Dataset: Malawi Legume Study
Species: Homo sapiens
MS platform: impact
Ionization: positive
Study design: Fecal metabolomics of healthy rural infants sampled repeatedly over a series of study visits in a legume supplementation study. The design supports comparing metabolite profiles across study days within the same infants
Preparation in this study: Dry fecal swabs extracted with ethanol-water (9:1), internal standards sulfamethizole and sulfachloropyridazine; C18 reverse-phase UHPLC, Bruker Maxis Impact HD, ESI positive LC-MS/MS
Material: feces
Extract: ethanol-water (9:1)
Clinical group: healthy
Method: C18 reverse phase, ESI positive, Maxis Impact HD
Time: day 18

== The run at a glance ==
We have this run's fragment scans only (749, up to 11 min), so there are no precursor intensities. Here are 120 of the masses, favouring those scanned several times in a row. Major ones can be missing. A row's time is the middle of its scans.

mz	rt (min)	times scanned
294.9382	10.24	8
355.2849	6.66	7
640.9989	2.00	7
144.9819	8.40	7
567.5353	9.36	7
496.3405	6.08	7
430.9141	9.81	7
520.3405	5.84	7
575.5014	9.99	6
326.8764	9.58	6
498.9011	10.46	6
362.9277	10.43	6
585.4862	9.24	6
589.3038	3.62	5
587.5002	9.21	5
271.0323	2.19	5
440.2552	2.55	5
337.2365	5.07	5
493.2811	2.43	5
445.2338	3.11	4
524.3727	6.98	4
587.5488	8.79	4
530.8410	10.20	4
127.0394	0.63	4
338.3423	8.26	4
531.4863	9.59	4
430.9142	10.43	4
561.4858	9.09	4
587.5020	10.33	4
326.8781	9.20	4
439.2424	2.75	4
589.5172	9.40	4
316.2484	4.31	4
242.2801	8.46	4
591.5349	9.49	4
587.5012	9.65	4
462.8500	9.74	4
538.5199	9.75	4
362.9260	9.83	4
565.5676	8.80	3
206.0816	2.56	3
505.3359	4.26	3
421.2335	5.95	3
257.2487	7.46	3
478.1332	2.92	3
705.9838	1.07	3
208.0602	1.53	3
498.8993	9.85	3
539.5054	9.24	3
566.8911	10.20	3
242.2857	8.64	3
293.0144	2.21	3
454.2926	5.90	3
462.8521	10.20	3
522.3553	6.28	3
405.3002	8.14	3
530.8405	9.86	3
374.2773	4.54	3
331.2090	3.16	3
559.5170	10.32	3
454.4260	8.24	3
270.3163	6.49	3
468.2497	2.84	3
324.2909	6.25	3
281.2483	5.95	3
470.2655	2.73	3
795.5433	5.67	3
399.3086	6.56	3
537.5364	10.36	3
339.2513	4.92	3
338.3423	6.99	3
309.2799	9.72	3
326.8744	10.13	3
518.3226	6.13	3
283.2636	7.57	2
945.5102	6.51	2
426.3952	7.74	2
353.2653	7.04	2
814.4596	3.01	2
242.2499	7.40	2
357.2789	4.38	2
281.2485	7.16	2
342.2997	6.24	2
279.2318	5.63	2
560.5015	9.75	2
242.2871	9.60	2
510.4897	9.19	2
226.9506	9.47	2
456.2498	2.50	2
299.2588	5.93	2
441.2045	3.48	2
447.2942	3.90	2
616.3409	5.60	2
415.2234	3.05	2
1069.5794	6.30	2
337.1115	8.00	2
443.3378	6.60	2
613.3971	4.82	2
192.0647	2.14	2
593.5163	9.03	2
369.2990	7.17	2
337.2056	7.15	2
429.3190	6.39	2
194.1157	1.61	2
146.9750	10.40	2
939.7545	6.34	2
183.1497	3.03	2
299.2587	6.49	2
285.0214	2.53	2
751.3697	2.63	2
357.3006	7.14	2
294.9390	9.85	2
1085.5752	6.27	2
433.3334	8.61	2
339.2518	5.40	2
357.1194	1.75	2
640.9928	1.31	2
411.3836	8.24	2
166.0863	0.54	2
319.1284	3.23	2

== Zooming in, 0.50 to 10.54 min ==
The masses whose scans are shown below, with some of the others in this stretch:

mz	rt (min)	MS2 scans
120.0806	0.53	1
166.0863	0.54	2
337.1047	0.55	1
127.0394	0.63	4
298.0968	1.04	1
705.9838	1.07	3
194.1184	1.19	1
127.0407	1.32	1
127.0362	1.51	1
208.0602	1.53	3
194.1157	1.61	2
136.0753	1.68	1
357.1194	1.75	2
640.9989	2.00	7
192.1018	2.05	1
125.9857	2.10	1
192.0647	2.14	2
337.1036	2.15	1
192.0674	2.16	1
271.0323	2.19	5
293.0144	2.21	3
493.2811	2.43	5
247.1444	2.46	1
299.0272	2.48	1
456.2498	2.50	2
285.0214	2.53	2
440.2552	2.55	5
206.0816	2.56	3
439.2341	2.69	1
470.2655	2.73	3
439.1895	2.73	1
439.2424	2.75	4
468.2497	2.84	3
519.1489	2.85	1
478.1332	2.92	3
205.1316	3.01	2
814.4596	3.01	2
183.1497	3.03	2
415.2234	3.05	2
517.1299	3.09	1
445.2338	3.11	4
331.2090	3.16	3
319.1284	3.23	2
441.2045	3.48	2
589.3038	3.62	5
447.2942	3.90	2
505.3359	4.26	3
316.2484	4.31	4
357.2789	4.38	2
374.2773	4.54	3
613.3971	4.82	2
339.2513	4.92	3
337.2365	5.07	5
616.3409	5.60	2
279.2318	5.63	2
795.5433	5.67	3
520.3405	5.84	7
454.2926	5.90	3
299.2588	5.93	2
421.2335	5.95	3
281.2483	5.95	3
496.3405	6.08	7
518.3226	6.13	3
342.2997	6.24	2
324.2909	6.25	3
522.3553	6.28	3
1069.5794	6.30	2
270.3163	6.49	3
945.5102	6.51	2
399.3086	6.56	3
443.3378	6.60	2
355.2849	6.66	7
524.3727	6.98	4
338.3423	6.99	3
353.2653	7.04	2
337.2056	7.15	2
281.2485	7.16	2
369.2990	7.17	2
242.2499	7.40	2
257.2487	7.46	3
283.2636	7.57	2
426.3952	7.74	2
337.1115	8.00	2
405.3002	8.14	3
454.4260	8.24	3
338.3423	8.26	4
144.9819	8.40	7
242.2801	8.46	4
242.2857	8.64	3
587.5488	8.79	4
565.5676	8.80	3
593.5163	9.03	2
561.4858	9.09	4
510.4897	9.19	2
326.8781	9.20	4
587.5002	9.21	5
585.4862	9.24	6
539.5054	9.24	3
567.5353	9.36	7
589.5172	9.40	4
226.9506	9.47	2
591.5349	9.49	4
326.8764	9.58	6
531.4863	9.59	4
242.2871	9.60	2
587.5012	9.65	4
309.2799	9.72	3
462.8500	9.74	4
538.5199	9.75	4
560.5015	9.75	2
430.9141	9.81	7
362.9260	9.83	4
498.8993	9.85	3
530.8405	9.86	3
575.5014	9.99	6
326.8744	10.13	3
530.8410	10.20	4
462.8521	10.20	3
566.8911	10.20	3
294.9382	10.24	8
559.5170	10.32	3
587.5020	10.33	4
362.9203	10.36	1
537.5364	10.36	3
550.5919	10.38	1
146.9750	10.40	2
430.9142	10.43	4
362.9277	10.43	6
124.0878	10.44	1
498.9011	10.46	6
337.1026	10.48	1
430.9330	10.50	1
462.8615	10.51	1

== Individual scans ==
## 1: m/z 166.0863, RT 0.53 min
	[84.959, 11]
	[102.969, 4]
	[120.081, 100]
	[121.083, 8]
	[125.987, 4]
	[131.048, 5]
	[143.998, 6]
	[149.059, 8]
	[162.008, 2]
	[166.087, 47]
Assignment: [M+H]+ of C9H11NO2, probably Phenylalanine, NC(Cc1ccccc1)C(=O)O. This scan alone may not settle the call. Confidence 0.82.
Peak formulas, by exact mass:
  m/z 166.087 precursor
  m/z 149.059 C9H9O2+ (loss of NH3)
  m/z 131.048 C9H7O+ (loss of H2O + NH3)
  m/z 120.081 C8H10N+ phenylalanine immonium
Ranked candidates for C9H11NO2 [M+H]+:
  Phenylalanine, NC(Cc1ccccc1)C(=O)O 0.82
  other 0.18

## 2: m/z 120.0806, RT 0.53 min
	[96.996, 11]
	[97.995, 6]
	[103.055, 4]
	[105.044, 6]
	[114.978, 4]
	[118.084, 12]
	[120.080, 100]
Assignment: Tentative composition C8H10N+. This scan alone may not settle the call.

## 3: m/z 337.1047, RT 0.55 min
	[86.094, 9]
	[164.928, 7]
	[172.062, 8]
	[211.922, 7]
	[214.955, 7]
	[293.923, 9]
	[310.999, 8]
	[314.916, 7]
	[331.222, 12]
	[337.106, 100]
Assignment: Ion formula C18H18NaO5+; adduct and structure open. Another ion of the same compound would help confirm this.

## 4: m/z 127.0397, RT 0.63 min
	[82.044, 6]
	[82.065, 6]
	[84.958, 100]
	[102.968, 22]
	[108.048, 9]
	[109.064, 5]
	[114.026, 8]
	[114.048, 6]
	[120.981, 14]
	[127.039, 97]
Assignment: Tentative composition C6H7O3+. This scan alone may not settle the call. Some main peaks are unassigned, so the spectrum may be mixed.

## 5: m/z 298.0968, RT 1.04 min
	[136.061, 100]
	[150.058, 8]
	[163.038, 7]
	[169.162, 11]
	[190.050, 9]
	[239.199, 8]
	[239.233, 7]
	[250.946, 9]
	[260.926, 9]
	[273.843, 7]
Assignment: [M+H]+ of C11H15N5O3S; a weak lead is 5'-methylthioadenosine, CSCC1OC(n2cnc3c(N)ncnc32)C(O)C1O or something close to it. Confidence 0.55.
Peak formulas, by exact mass:
  m/z 150.058 C5H12NO2S+ (loss of C6H4N4O)
  m/z 136.061 C5H6N5+ (loss of C6H10O3S)
Ranked candidates for C11H15N5O3S [M+H]+:
  5'-methylthioadenosine, CSCC1OC(n2cnc3c(N)ncnc32)C(O)C1O 0.33
  CSC1C(O)C(CO)OC1n1cnc2c(N)ncnc21 0.07
  CC1(n2cnc3c(N)ncnc32)OC(CO)C(O)C1S 0.06
  other 0.54

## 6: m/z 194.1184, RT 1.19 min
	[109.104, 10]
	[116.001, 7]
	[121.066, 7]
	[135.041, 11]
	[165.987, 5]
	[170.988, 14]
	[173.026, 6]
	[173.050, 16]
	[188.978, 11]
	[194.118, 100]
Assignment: Tentative composition C11H16NO2+. This scan alone may not settle the call.

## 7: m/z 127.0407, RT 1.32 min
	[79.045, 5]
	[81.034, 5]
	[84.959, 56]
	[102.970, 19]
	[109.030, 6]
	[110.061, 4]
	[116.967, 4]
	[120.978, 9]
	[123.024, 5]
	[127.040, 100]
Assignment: Reads as inorganic or metal-containing ion. Confidence 0.80.

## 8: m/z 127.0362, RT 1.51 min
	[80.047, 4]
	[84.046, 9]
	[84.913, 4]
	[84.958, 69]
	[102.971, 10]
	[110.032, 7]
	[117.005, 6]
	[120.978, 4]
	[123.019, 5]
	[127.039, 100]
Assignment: Reads as inorganic or metal-containing ion. Confidence 0.80.

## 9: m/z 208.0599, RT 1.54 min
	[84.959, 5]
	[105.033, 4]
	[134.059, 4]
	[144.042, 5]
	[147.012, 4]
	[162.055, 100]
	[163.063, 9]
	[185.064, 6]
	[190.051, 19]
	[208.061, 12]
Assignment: Ion C10H10NO4+, likely [M+H]+ of C10H9NO4; structure open. Confidence 0.87.
Peak formulas, by exact mass:
  m/z 208.061 precursor
  m/z 190.051 C10H8NO3+ (loss of H2O)
  m/z 162.055 C9H8NO2+ (loss of CH2O2)
  m/z 105.033 C7H5O+ (loss of C3H5NO3)

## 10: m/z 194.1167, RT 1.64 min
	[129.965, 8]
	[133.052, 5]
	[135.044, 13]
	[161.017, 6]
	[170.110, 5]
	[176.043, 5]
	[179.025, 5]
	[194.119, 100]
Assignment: Ion formula C11H16NO2+; adduct and structure open. This scan alone may not settle the call.

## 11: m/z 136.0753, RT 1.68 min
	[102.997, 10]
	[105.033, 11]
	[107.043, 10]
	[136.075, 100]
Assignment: Tentative composition C8H10NO+.

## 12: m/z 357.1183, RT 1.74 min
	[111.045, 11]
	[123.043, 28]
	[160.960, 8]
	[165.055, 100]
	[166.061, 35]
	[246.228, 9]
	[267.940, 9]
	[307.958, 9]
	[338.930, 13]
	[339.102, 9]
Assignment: Ion C16H21O9+, likely [M+H]+ of C16H20O9; structure open. Confidence 0.77.
Peak formulas, by exact mass:
  m/z 165.055 C9H9O3+ (loss of C7H12O6)
  m/z 123.043 C7H7O2+
  m/z 111.045 C6H7O2+
Ranked candidates for C16H20O9 [M+H]+:
  O=C(CCc1ccc(O)c(O)c1)OC1CC(O)(C(=O)O)CC(O)C1O 0.22
  other 0.78

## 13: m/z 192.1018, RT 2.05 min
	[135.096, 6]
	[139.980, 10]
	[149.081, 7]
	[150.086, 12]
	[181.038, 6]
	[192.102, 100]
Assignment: Tentative composition C11H14NO2+.

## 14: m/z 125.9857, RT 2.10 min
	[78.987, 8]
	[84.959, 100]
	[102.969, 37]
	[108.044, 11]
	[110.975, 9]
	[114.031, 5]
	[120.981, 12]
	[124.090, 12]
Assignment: Probably not a sample metabolite as such: calcium adduct ion, CaC3H4NO2+. Confidence 0.65.

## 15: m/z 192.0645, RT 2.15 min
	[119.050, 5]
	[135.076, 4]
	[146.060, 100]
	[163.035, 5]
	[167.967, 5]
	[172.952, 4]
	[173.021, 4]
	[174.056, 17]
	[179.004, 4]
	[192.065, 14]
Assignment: Ion C10H10NO3+, likely [M+H]+ of C10H9NO3; structure open. This scan alone may not settle the call. Confidence 0.89.
Peak formulas, by exact mass:
  m/z 192.065 precursor
  m/z 174.056 C10H8NO2+ (loss of H2O)
  m/z 146.060 C9H8NO+ (loss of CH2O2)
  m/z 119.050 C8H7O+ (loss of C2H3NO2)
Ranked candidates for C10H9NO3 [M+H]+:
  (2-oxo-2,3-dihydro-1H-indol-3-yl)acetic acid, O=C(O)CC1C(O)=Nc2ccccc21 0.13
  5-hydroxyindole-3-acetic acid, O=C(O)Cc1c[nH]c2ccc(O)cc12 0.05
  other 0.82

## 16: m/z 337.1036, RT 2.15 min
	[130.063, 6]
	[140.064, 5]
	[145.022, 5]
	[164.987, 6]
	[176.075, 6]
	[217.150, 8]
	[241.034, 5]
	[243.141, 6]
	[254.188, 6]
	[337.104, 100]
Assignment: Tentative composition C18H18NaO5+. Another ion of the same compound would help confirm this.

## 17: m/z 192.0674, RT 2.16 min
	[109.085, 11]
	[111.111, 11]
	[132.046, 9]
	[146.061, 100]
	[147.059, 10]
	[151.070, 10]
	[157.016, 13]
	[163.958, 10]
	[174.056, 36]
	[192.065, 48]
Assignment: Tentatively (2-oxo-2,3-dihydro-1H-indol-3-yl)acetic acid, O=C(O)CC1C(O)=Nc2ccccc21 (C10H9NO3, [M+H]+). This scan alone may not settle the call. Confidence 0.54.
Peak formulas, by exact mass:
  m/z 192.065 precursor
  m/z 174.056 C10H8NO2+ (loss of H2O)
  m/z 146.061 C9H8NO+ (loss of CH2O2)
Ranked candidates for C10H9NO3 [M+H]+:
  (2-oxo-2,3-dihydro-1H-indol-3-yl)acetic acid, O=C(O)CC1C(O)=Nc2ccccc21 0.54
  5-hydroxyindole-3-acetic acid, O=C(O)Cc1c[nH]c2ccc(O)cc12 0.04
  other 0.42

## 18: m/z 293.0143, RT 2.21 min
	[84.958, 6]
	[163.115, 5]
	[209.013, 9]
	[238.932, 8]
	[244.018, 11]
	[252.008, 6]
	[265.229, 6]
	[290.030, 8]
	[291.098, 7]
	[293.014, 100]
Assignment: Tentative composition C9H10N4NaO2S2+. This scan alone may not settle the call.

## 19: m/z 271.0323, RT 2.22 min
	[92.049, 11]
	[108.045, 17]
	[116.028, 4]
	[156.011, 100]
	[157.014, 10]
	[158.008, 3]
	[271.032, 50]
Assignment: Putatively sulfamethizole (C9H10N4O2S2, [M+H]+): c1(C)nnc(NS(=O)(=O)c2ccc(N)cc2)s1.
Peak formulas, by exact mass:
  m/z 271.032 precursor
  m/z 158.008 C6H8NS2+ (loss of C3H3N3O2)
  m/z 156.011 C6H6NO2S+ (piece *S(=O)(=O)c1ccc(N)cc1)
  m/z 116.028 C3H6N3S+ (loss of C6H5NO2S)
  m/z 108.045 C6H6NO+ (loss of C3H5N3OS2)
  m/z 92.049 C6H6N+ (piece *c1ccc(N)cc1)

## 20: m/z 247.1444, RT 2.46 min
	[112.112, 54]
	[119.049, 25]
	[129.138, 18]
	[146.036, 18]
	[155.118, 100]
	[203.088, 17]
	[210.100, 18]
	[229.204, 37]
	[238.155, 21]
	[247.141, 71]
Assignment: By mass alone: 112.112 C7H14N+.

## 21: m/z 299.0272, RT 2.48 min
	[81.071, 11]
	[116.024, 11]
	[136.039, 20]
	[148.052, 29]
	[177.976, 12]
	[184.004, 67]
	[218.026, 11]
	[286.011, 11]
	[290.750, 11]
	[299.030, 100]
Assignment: By mass alone: 81.071 C6H9+. Formula candidates: C10H11N4O3S2+, score 0.23.

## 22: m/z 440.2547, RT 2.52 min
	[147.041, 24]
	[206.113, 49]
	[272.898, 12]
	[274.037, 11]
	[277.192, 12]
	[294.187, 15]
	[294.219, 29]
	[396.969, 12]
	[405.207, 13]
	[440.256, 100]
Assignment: Tentative composition C25H34N3O4+.

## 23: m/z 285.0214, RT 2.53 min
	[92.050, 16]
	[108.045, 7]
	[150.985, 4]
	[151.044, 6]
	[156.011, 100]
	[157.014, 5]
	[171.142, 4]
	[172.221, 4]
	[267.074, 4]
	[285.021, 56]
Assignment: [M+H]+ of C10H9ClN4O2S, probably Sulfachloropyridazine, Nc1ccc(S(=O)(=O)Nc2ccc(Cl)nn2)cc1. Confidence 0.85.
Peak formulas, by exact mass:
  m/z 285.021 precursor
  m/z 156.011 C6H6NO2S+ (piece *S(=O)(=O)c1ccc(N)cc1)
  m/z 108.045 C6H6NO+ (loss of C4H4ClN3OS)
  m/z 92.050 C6H6N+ (piece *c1ccc(N)cc1)
Ranked candidates for C10H9ClN4O2S [M+H]+:
  Sulfachloropyridazine, Nc1ccc(S(=O)(=O)Nc2ccc(Cl)nn2)cc1 0.85
  Sulfaclozine, Nc1ccc(S(=O)(=O)Nc2cncc(Cl)n2)cc1 0.04
  other 0.11

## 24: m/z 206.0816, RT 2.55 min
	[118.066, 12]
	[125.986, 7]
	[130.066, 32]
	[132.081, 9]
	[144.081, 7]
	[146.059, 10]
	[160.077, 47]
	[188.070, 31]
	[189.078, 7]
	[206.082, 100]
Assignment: [M+H]+ of C11H11NO3, probably Indolelactic acid, O=C(O)C(O)Cc1c[nH]c2ccccc12. Confidence 0.87. Class: Indoles and derivatives.
Peak formulas, by exact mass:
  m/z 206.082 precursor
  m/z 188.070 C11H10NO2+ (loss of H2O)
  m/z 146.059 C9H8NO+ (loss of C2H4O2)
  m/z 144.081 C10H10N+ (loss of CH2O3)
  m/z 132.081 C9H10N+ (piece *Cc1c[nH]c2ccccc12)
  m/z 130.066 C9H8N+ indolylmethyl (quinolinium)
  m/z 118.066 C8H8N+ (piece *c1c[nH]c2ccccc12)
Ranked candidates for C11H11NO3 [M+H]+:
  Indolelactic acid, O=C(O)C(O)Cc1c[nH]c2ccccc12 0.87
  other 0.13

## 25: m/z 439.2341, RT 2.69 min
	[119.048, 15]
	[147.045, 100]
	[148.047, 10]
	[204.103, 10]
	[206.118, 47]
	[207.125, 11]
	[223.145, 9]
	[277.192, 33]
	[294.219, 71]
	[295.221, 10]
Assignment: Formula candidates: C24H31N4O4+, score 0.22.

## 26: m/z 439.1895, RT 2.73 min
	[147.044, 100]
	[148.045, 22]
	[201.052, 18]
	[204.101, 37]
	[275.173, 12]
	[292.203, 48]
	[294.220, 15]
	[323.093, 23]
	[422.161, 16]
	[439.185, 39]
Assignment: Tentative composition C24H27N2O6+. This scan alone may not settle the call. Confidence 0.67.
Peak formulas, by exact mass:
  m/z 439.185 precursor
  m/z 422.161 C24H24NO6+ (loss of NH3)
  m/z 323.093 C19H15O5+ (loss of C5H12N2O)
  m/z 204.101 C12H14NO2+
  m/z 201.052 C7H9N2O5+
  m/z 147.044 C9H7O2+

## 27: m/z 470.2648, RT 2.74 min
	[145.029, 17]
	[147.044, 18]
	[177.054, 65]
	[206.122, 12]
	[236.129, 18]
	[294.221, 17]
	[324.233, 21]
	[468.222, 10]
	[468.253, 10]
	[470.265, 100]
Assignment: Tentative composition C26H36N3O5+. Confidence 0.88.
Peak formulas, by exact mass:
  m/z 470.265 precursor
  m/z 324.233 C22H30NO+ (loss of C4H6N2O4)
  m/z 294.221 C21H28N+ (loss of C5H8N2O5)
  m/z 236.129 C13H18NO3+
  m/z 177.054 C10H9O3+
  m/z 147.044 C9H7O2+
  m/z 145.029 C9H5O2+

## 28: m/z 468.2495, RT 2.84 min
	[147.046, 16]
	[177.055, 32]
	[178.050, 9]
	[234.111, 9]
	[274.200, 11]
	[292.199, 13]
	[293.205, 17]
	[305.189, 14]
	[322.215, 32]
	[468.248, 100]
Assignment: [M+H]+ of C26H33N3O5; a weak lead is COc1cc(C=CC(=O)N(CCCN)CCCCNC(=O)C=Cc2ccc(O)cc2)ccc1O or something close to it. Confidence 0.51.
Peak formulas, by exact mass:
  m/z 468.248 precursor
  m/z 274.200 C14H28NO4+ (loss of C12H6N2O)
  m/z 234.111 C13H16NO3+
  m/z 178.050 C9H8NO3+
  m/z 177.055 C10H9O3+
Ranked candidates for C26H33N3O5 [M+H]+:
  COc1cc(C=CC(=O)N(CCCN)CCCCNC(=O)C=Cc2ccc(O)cc2)ccc1O 0.18
  COc1cc(C=CC(=O)NCCCNCCCCNC(=O)C=Cc2ccc(O)cc2)ccc1O 0.15
  COc1cc(C=CC(=O)NCCCCN(CCCN)C(=O)C=Cc2ccc(O)cc2)ccc1O 0.09
  COc1cc(C=CC(=O)NCCCN(CCCCN)C(=O)C=Cc2ccc(O)cc2)ccc1O 0.08
  other 0.50

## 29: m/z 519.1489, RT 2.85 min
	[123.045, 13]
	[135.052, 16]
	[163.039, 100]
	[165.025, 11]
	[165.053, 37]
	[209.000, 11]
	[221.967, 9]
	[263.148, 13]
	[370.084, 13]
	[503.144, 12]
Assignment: Tentative composition C25H27O12+. Confidence 0.53.
Peak formulas, by exact mass:
  m/z 163.039 C9H7O3+
  m/z 123.045 C7H7O2+

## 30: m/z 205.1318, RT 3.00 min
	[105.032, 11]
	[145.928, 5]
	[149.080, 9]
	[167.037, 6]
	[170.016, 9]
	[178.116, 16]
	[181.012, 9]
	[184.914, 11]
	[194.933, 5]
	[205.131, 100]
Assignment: Tentative composition C10H18N2NaO+. This scan alone may not settle the call.

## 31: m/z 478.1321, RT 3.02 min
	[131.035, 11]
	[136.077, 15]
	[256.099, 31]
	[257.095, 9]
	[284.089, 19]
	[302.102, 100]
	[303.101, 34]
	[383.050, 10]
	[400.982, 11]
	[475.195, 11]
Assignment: Tentative composition C22H24NO11+. This scan alone may not settle the call. Confidence 0.85.
Peak formulas, by exact mass:
  m/z 303.101 C20H15O3+
  m/z 302.102 C16H16NO5+ (loss of C6H8O6)
  m/z 257.095 C19H13O+
  m/z 256.099 C15H14NO3+
  m/z 136.077 C8H10NO+
  m/z 131.035 C5H7O4+

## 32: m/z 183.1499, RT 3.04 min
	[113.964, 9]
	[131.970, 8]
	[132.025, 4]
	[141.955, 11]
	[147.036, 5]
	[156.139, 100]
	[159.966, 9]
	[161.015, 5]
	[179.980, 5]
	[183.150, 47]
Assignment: Ion C10H19N2O+, likely [M+H]+ of C10H18N2O; structure open. This scan alone may not settle the call. Confidence 0.86.
Peak formulas, by exact mass:
  m/z 183.150 precursor
  m/z 156.139 C9H18NO+ (loss of HCN)

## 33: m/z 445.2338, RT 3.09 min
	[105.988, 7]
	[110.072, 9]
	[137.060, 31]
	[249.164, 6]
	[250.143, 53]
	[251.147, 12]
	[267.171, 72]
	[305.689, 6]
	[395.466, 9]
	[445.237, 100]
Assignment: Ion C24H33N2O6+, likely [M+H]+ of C24H32N2O6; structure open. Confidence 0.80.
Peak formulas, by exact mass:
  m/z 445.237 precursor
  m/z 267.171 C14H23N2O3+ (loss of C10H10O3)
  m/z 250.143 C14H20NO3+ (loss of C10H13NO3)
  m/z 249.164 C19H21+ (loss of C5H12N2O6)
  m/z 137.060 C8H9O2+
Ranked candidates for C24H32N2O6 [M+H]+:
  JBIR-94, COc1cc(CCC(=O)NCCCCNC(=O)CCc2ccc(O)c(OC)c2)ccc1O 0.39
  other 0.61

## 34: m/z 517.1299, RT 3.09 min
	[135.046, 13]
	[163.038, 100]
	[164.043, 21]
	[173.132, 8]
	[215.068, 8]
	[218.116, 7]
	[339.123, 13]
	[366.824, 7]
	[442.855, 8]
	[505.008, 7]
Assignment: Ion C25H25O12+, likely [M+H]+ of C25H24O12; structure open. This scan alone may not settle the call. Confidence 0.73.
Peak formulas, by exact mass:
  m/z 339.123 C20H19O5+ (loss of C5H6O7)
  m/z 173.132 C13H17+
  m/z 163.038 C9H7O3+
Ranked candidates for C25H24O12 [M+H]+:
  Isochlorogenic acid A, O=C(C=Cc1ccc(O)c(O)c1)OC1CC(O)(C(=O)O)CC(OC(=O)C=Cc2ccc(O)c(O)c2)C1O 0.06
  3,4-di-O-caffeoylquinic acid, O=C(C=Cc1ccc(O)c(O)c1)OC1CC(O)(C(=O)O)CC(O)C1OC(=O)C=Cc1ccc(O)c(O)c1 0.03
  O=C(C=Cc1ccc(O)c(O)c1)OC1CC(O)(C(=O)O)CC(O)C1OC(=O)C=Cc1cc(O)cc(O)c1 0.03
  other 0.88

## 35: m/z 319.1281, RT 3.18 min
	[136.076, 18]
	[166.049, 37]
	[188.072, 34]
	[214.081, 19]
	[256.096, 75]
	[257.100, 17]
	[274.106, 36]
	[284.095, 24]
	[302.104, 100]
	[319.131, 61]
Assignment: Tentative composition C16H19N2O5+. Confidence 0.53.
Peak formulas, by exact mass:
  m/z 319.131 precursor
  m/z 302.104 C16H16NO5+ (loss of NH3)
  m/z 274.106 C15H16NO4+ (loss of CH3NO)
  m/z 256.096 C15H14NO3+ (loss of CH5NO2)
  m/z 188.072 C11H10NO2+ (loss of C5H9NO3)
  m/z 166.049 C8H8NO3+ (loss of C8H11NO2)
  m/z 136.076 C8H10NO+ (loss of C8H9NO4)

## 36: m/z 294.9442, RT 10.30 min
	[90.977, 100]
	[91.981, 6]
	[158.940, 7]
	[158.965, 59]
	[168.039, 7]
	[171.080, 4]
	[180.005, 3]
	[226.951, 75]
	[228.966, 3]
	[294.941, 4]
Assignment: Reads as inorganic or metal-containing ion. Confidence 0.80.

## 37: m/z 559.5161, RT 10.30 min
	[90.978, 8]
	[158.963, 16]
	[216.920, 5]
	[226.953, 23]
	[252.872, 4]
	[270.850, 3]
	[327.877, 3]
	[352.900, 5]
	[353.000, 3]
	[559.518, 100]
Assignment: Tentative composition C34H68N2NaO2+. Another ion of the same compound would help confirm this.

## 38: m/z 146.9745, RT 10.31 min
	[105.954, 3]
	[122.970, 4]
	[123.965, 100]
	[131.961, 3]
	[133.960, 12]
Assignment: Reads as inorganic or metal-containing ion. Confidence 0.80.

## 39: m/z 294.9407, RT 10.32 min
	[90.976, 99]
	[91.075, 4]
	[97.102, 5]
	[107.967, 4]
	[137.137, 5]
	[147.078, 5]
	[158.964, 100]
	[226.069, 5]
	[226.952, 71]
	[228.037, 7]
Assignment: Reads as salt cluster ion. Confidence 0.97.

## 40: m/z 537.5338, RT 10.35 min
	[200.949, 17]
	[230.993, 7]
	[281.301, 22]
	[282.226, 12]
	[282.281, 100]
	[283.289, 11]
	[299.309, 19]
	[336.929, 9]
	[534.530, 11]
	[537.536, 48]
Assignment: Ion C34H69N2O2+, likely [M+H]+ of C34H68N2O2; structure open. Confidence 0.74. Class: Fatty Acyls.
Peak formulas, by exact mass:
  m/z 537.536 precursor
  m/z 282.281 C18H36NO+
Ranked candidates for C34H68N2O2 [M+H]+:
  N-[2-(hexadecanoylamino)ethyl]hexadecanamide, CCCCCCCCCCCCCCCC(=O)NCCNC(=O)CCCCCCCCCCCCCCC 0.39
  2-hexyl-N-[2-(2-hexyldecanoylamino)ethyl]decanamide, CCCCCCCCC(CCCCCC)C(=O)NCCNC(=O)C(CCCCCC)CCCCCCCC 0.04
  other 0.57

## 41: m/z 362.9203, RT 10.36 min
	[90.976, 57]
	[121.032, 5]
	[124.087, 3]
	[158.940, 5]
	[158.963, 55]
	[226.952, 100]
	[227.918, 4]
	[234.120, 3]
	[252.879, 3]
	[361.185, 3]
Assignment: Reads as inorganic or metal-containing ion. Confidence 0.80.

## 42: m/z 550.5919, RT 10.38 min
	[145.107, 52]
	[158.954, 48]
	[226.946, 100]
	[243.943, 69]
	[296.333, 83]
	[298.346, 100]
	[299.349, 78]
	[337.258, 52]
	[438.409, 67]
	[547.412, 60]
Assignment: Tentative composition C37H76NO+.

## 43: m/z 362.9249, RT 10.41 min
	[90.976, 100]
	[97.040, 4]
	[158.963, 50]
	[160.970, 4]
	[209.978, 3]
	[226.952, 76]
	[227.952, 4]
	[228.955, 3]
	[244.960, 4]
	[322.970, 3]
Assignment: Reads as salt cluster ion. Confidence 0.80.

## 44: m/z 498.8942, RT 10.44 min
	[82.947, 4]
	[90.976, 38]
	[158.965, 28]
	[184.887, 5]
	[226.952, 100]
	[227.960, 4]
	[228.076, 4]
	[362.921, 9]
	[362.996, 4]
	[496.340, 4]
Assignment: Reads as inorganic or metal-containing ion. Confidence 0.80.

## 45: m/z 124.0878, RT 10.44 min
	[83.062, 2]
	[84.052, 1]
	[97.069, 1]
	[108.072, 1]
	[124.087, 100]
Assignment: Tentative composition C6H10N3+. This scan alone may not settle the call.

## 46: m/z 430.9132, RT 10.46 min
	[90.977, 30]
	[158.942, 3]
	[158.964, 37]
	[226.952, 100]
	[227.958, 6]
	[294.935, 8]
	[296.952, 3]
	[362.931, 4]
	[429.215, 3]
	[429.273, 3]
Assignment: Reads as salt cluster ion. Confidence 0.80.

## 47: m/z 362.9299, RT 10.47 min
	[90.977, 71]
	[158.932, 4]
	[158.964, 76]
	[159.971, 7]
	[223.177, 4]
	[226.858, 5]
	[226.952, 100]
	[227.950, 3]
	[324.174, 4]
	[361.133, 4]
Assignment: Reads as salt cluster ion. Confidence 0.80.

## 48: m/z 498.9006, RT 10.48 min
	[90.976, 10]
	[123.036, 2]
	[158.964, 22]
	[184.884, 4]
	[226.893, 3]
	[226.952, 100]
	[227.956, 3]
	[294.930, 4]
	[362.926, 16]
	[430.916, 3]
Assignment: Reads as salt cluster ion. Confidence 0.80.

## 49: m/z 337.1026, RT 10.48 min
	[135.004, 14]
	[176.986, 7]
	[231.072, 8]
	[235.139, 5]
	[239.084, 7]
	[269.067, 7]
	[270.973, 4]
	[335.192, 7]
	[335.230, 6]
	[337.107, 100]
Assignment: Tentative composition C18H18NaO5+. This scan alone may not settle the call.

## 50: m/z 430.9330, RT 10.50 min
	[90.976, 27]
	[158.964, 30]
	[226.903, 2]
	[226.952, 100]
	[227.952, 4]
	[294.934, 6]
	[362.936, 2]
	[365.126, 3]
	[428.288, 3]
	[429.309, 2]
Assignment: Reads as inorganic or metal-containing ion. Confidence 0.80.

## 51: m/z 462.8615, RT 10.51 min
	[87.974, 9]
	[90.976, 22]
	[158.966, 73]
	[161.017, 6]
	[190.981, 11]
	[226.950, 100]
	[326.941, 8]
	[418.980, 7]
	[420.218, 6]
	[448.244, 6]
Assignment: Reads as inorganic or metal-containing ion. Confidence 0.80.

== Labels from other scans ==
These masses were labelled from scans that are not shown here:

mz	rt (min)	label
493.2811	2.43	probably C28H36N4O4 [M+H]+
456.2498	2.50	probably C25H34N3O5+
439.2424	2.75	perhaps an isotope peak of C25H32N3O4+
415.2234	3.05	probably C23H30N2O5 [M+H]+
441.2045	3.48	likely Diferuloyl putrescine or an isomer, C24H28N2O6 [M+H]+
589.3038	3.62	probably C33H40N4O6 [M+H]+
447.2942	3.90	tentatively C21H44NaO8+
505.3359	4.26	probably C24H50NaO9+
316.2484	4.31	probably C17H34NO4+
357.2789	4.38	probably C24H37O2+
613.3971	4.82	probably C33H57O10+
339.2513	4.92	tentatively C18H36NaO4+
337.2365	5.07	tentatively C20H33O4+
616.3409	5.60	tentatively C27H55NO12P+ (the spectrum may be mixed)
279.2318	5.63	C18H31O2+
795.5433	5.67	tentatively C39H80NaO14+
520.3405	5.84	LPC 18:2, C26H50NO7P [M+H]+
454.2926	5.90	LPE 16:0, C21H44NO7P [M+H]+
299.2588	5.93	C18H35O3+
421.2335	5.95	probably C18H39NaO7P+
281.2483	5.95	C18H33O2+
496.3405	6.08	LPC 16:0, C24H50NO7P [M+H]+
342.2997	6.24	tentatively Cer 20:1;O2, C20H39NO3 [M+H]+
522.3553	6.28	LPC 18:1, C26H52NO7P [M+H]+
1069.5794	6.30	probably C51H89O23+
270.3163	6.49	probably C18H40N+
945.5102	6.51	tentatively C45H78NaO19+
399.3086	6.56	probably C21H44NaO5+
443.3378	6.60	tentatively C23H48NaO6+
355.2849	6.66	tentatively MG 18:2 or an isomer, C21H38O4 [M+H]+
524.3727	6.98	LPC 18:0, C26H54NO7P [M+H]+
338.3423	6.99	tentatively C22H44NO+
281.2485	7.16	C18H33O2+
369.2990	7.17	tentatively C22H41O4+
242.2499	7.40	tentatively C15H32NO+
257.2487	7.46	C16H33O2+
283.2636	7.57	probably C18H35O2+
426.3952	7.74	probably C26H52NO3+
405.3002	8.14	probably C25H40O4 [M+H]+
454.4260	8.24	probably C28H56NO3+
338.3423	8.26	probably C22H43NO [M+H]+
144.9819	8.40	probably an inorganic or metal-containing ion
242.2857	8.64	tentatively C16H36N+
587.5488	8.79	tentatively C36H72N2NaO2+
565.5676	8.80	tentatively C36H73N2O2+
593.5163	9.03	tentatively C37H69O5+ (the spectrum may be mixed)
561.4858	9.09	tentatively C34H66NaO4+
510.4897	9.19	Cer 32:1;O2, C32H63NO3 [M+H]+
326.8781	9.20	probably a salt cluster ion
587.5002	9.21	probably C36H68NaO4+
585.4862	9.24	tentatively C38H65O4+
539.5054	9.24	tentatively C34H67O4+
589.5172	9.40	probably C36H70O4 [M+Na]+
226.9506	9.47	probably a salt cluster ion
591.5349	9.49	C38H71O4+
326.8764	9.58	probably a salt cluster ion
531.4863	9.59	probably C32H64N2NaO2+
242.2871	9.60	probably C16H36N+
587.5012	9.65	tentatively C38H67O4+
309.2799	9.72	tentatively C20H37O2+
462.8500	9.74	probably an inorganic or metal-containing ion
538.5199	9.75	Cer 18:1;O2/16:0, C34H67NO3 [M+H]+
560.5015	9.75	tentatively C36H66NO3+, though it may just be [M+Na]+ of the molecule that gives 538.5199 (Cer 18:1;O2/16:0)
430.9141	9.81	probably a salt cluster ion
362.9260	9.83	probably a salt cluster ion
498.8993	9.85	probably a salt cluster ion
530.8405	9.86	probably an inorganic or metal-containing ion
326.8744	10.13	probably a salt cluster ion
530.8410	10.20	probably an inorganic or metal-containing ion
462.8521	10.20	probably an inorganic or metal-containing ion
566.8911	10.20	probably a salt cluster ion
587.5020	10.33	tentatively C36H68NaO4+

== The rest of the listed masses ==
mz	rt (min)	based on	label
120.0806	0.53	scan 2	tentatively C8H10N+
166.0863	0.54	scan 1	likely Phenylalanine, C9H11NO2 [M+H]+
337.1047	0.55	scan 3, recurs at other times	probably C18H18NaO5+ (perhaps background, or a peak's tail)
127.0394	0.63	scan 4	tentatively C6H7O3+ (the spectrum may be mixed)
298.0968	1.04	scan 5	tentatively 5'-methylthioadenosine or an isomer, C11H15N5O3S [M+H]+
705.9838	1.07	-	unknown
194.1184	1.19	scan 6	tentatively C11H16NO2+
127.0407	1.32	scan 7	probably an inorganic or metal-containing ion
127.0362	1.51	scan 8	probably an inorganic or metal-containing ion
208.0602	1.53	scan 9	probably C10H9NO4 [M+H]+
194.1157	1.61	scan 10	probably C11H16NO2+
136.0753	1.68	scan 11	tentatively C8H10NO+
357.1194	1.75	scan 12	probably C16H20O9 [M+H]+
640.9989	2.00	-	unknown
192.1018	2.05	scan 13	tentatively C11H14NO2+
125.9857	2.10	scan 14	probably a calcium adduct ion
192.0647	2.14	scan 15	probably C10H9NO3 [M+H]+
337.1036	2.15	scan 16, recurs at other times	tentatively C18H18NaO5+ (perhaps background, or a peak's tail)
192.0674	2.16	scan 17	tentatively (2-oxo-2,3-dihydro-1H-indol-3-yl)acetic acid, C10H9NO3 [M+H]+
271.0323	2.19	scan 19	putatively sulfamethizole, C9H10N4O2S2 [M+H]+, often an added standard
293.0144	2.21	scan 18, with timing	probably [M+Na]+ of the molecule that gives 271.0323 (putatively sulfamethizole), often an added standard
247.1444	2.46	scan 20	unknown
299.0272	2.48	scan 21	unknown
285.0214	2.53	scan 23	likely Sulfachloropyridazine, C10H9ClN4O2S [M+H]+, often an added standard
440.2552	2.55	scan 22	tentatively C25H34N3O4+
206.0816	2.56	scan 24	likely Indolelactic acid, C11H11NO3 [M+H]+
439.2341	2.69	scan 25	unknown
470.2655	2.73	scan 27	tentatively C26H36N3O5+
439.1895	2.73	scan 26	tentatively C24H27N2O6+
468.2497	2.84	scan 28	tentatively COc1cc(C=CC(=O)N(CCCN)CCCCNC(=O)C=Cc2ccc(O)cc2)ccc1O or an isomer, C26H33N3O5 [M+H]+
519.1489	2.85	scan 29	tentatively C25H27O12+
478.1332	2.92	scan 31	tentatively C22H24NO11+
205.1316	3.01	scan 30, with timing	probably [M+Na]+ of the molecule that gives 183.1497 (C10H18N2O)
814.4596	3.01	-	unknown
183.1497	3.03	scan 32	probably C10H18N2O [M+H]+
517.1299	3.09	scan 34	probably C25H24O12 [M+H]+
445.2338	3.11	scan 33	probably C24H32N2O6 [M+H]+
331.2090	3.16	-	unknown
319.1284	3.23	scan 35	tentatively C16H19N2O5+
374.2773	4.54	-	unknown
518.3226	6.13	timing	probably [M+Na]+ of the molecule that gives 496.3405 (LPC 16:0)
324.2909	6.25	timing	probably [M+H-H2O]+ of the molecule that gives 342.2997 (tentatively Cer 20:1;O2)
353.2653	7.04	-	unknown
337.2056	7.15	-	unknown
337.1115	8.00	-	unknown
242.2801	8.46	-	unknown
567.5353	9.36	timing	probably [M+H]+ of the molecule that gives 589.5172 (C36H70O4)
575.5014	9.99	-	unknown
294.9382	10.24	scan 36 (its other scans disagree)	probably an inorganic or metal-containing ion
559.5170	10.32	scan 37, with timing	probably [M+Na]+ of the molecule that gives 537.5364 (C34H68N2O2)
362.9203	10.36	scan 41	probably an inorganic or metal-containing ion
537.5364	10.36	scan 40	probably C34H68N2O2 [M+H]+
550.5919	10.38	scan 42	tentatively C37H76NO+
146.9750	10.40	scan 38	probably an inorganic or metal-containing ion
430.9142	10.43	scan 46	probably a salt cluster ion
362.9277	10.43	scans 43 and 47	probably a salt cluster ion
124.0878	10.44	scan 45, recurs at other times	tentatively C6H10N3+ (perhaps background, or a peak's tail)
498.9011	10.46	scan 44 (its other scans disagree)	probably an inorganic or metal-containing ion
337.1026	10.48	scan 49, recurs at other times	tentatively C18H18NaO5+ (perhaps background, or a peak's tail)
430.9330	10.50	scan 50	probably an inorganic or metal-containing ion
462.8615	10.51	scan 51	probably an inorganic or metal-containing ion

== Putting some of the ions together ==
- At 2.19 min, 2 masses probably come from one molecule, putatively sulfamethizole (C9H10N4O2S2), often an added standard: 271.0323 [M+H]+ and 293.0144 [M+Na]+.
- At 3.03 min, 2 masses probably come from one molecule, C10H18N2O: 183.1497 [M+H]+ and 205.1316 [M+Na]+.
- At 6.08 min, 2 masses probably come from one molecule, LPC 16:0 (C24H50NO7P): 496.3405 [M+H]+ and 518.3226 [M+Na]+.
- At 6.24 min, 2 masses probably come from one molecule, tentatively Cer 20:1;O2 (C20H39NO3): 342.2997 [M+H]+ and 324.2909 [M+H-H2O]+.
- At 9.40 min, 2 masses probably come from one molecule, C36H70O4: 589.5172 [M+Na]+ and 567.5353 [M+H]+.
- At 10.36 min, 2 masses probably come from one molecule, C34H68N2O2: 537.5364 [M+H]+ and 559.5170 [M+Na]+.